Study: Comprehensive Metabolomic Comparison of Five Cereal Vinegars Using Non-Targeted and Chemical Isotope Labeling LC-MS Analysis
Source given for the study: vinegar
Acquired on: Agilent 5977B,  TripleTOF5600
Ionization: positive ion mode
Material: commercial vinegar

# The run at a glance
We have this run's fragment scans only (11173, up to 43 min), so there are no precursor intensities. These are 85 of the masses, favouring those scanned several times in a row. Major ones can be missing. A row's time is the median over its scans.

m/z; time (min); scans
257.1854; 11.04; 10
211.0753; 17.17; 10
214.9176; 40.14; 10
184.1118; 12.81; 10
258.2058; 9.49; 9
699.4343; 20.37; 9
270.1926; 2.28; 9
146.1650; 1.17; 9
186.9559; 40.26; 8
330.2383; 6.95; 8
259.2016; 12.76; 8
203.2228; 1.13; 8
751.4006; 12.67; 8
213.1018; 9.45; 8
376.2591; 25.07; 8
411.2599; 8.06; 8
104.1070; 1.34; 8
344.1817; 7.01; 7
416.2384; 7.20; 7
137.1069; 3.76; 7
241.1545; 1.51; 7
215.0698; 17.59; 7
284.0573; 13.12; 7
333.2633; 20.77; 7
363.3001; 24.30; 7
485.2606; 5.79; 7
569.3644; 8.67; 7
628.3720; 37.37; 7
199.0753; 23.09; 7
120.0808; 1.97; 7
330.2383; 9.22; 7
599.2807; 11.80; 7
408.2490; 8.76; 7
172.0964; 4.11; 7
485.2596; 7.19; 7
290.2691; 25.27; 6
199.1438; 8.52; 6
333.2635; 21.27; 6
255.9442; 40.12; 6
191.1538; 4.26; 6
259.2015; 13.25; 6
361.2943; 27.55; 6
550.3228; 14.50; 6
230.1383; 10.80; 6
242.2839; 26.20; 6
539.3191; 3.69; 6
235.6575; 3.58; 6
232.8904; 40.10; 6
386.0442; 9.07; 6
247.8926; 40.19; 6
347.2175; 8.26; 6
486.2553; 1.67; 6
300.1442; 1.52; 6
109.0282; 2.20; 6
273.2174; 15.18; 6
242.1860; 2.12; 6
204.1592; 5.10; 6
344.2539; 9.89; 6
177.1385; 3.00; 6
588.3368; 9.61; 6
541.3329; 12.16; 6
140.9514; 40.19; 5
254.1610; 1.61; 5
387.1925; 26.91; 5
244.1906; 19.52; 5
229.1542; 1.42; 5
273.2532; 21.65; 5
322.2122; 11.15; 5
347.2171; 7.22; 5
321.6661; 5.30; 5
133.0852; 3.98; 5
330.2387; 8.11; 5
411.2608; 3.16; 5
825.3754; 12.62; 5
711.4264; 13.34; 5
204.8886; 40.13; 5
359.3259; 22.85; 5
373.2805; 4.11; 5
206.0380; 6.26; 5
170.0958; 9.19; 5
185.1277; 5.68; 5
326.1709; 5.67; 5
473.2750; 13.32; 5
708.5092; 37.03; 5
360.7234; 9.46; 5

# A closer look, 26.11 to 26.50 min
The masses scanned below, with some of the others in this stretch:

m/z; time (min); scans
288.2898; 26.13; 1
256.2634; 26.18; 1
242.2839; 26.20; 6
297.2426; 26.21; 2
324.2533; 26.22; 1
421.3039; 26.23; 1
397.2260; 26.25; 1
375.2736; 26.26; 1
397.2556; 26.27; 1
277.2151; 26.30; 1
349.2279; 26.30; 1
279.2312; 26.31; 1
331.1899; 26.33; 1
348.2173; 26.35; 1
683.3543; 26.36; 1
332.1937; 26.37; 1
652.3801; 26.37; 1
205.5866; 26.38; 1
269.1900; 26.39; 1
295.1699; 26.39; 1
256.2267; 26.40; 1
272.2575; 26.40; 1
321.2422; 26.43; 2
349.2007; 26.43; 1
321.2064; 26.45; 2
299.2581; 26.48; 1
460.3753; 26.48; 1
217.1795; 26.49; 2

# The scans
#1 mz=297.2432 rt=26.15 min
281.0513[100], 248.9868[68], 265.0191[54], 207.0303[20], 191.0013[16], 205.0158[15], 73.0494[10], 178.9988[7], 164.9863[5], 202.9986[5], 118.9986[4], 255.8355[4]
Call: Likely siloxane background ion. Estimated probability 0.95.

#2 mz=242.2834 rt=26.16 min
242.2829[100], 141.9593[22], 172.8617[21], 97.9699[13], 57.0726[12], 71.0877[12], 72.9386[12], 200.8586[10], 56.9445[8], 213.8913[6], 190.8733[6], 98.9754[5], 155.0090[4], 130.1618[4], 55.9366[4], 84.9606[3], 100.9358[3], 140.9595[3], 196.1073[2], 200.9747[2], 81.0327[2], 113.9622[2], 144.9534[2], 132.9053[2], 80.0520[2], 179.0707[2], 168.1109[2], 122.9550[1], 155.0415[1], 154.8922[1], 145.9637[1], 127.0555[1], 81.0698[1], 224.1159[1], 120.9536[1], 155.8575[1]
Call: The ion is C16H36N+.

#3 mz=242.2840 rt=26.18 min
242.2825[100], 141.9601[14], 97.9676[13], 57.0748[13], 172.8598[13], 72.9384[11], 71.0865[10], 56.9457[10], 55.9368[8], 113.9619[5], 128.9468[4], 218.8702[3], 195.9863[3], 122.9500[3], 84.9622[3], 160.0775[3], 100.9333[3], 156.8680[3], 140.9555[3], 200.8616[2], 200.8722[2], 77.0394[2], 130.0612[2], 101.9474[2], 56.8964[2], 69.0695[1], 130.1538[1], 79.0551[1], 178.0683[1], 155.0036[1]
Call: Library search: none. No formula scored well. Fragments with one fitting formula: 71.0865 C5H11+.

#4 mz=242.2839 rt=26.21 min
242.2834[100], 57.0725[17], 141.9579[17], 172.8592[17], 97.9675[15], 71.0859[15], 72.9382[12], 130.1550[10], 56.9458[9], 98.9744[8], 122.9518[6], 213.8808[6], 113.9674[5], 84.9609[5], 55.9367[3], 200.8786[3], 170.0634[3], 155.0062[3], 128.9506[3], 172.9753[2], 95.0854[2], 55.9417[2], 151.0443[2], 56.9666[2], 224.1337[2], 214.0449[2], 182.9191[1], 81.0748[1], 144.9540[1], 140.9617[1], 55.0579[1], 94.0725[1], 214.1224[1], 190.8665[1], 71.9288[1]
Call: The ion is C16H36N+.

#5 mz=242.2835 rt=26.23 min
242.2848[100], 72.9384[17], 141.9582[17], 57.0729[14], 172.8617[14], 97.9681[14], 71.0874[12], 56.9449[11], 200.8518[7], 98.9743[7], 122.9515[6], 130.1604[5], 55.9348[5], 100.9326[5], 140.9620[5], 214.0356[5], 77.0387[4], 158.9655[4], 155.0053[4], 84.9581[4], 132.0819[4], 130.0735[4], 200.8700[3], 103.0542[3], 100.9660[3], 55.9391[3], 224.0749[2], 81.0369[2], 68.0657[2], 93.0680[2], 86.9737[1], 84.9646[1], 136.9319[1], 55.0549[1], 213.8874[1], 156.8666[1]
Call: The ion is C16H36N+.

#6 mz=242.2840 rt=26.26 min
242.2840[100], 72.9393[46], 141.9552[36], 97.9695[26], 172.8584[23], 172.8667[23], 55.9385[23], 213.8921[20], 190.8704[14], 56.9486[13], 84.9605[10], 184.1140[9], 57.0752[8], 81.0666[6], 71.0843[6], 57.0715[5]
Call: Tentative composition C16H36N+. Much of the strong signal is not assigned to this ion.

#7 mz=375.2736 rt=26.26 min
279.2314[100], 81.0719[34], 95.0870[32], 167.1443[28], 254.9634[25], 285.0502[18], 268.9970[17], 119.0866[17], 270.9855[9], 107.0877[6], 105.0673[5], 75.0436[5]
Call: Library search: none. No formula scored well. Fragments with one fitting formula: 167.1443 C11H19O+, 119.0866 C9H11+.

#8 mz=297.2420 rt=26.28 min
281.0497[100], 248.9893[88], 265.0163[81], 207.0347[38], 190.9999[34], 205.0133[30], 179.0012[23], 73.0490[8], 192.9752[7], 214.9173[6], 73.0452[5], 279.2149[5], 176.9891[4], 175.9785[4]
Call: Likely siloxane background ion. Estimated probability 0.95.

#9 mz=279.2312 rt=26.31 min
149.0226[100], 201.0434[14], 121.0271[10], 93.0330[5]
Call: Tentative composition C18H31O2+. The call may need more than this one scan. Much of the strong signal is not assigned to this ion.

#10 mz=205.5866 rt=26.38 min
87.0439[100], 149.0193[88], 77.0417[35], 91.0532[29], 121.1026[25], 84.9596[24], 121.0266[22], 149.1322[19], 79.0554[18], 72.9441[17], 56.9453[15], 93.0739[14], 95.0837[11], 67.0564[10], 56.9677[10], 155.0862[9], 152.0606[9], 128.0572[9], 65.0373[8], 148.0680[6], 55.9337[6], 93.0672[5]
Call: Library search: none. No formula scored well.

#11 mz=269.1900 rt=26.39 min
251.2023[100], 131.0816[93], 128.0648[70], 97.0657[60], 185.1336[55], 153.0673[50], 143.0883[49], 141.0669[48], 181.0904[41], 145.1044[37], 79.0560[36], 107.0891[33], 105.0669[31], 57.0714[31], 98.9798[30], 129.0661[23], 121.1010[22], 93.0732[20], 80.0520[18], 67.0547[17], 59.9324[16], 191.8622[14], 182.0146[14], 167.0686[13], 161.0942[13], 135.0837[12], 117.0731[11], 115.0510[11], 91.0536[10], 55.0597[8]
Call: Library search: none. No formula scored well. Fragments with one fitting formula: 121.1010 C9H13+, 97.0657 C6H9O+, 67.0547 C5H7+.

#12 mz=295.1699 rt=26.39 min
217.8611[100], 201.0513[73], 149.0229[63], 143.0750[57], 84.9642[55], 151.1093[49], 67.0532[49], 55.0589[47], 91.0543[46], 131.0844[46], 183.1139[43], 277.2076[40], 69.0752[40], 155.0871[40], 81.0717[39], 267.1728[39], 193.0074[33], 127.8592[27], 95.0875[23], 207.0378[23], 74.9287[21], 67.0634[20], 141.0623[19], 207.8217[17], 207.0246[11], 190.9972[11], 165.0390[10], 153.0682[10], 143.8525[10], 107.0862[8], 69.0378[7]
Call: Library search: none. No formula scored well. Fragments with one fitting formula: 107.0862 C8H11+, 91.0543 C7H7+. Possible markers: 91.0543 (benzyl or tropylium).

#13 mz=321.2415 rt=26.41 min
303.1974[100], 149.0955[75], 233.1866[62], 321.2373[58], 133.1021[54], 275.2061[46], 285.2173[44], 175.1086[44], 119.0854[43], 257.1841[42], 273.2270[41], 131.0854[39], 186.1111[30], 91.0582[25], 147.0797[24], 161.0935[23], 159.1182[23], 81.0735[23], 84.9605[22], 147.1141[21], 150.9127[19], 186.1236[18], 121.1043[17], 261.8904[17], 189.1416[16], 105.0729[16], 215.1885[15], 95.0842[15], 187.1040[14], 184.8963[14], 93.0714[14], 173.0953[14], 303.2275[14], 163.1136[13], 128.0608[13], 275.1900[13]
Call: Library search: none. No formula scored well. Fragments with one fitting formula: 159.1182 C12H15+, 133.1021 C10H13+, 131.0854 C10H11+, 119.0854 C9H11+.

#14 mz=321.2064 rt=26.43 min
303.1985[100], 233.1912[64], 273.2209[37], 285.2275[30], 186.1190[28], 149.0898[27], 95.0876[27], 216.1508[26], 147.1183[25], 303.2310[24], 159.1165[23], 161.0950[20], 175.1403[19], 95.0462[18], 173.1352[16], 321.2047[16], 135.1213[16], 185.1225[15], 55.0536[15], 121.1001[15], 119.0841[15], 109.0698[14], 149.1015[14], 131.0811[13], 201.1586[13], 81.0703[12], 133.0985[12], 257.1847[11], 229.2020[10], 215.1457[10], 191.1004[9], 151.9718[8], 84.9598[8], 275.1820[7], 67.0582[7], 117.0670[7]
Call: Tentative composition C19H29O4+. A better scan would help confirm this.

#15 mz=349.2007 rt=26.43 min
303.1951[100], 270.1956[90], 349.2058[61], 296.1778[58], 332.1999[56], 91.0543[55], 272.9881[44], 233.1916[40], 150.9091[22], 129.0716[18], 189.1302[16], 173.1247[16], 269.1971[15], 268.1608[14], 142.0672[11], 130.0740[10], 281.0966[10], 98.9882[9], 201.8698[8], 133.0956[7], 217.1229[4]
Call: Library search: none. No formula scored well. Mass differences fit CH2O2 to 303.1951. Fragments with one fitting formula: 91.0543 C7H7+. Possible markers: 91.0543 (benzyl or tropylium).

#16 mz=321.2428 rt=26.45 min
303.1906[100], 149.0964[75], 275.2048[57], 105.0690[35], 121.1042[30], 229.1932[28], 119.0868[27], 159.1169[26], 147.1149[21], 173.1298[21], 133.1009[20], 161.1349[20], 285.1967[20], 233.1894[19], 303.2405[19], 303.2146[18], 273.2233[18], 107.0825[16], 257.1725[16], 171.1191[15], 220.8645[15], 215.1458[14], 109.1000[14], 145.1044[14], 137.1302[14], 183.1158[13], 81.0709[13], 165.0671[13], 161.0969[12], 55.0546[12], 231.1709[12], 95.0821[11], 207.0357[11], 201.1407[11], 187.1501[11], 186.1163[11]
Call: Tentative composition C20H33O3+. Much of the strong signal is not assigned to this ion.

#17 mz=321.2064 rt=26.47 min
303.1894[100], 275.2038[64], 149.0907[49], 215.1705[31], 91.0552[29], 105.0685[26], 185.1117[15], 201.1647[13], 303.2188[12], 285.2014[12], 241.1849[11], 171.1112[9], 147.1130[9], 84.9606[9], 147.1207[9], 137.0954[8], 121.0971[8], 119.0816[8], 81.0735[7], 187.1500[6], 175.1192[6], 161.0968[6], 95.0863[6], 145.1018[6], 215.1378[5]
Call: Tentative composition C19H29O4+. Much of the strong signal is not assigned to this ion.

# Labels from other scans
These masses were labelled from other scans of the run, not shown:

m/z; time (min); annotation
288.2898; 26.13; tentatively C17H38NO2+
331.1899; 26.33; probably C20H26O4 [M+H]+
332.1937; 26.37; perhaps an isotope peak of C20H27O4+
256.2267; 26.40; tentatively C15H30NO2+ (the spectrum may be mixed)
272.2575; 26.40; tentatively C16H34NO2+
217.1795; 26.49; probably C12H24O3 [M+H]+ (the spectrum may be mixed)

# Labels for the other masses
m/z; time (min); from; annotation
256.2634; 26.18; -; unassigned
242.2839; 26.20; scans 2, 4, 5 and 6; probably C16H36N+
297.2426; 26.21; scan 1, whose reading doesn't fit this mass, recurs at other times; unassigned (perhaps background, or a peak's tail)
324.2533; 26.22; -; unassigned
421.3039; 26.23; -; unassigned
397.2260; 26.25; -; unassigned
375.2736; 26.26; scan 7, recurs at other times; unassigned (perhaps background, or a peak's tail)
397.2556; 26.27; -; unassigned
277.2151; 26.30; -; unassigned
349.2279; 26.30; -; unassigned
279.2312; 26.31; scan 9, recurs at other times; tentatively C18H31O2+ (the spectrum may be mixed) (perhaps background, or a peak's tail)
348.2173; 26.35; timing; probably [M+NH4]+ of the molecule that gives 331.1899 (C20H26O4)
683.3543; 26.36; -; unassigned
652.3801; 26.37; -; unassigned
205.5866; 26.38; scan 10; unassigned
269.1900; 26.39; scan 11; unassigned
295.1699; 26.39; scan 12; unassigned
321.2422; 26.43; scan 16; tentatively C20H33O3+ (the spectrum may be mixed)
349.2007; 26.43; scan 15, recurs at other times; unassigned (perhaps background, or a peak's tail)
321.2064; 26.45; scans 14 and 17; tentatively C19H29O4+
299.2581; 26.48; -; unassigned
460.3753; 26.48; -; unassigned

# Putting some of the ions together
- At 26.33 min, 2 masses probably come from one molecule, C20H26O4: 331.1899 [M+H]+ and 348.2173 [M+NH4]+.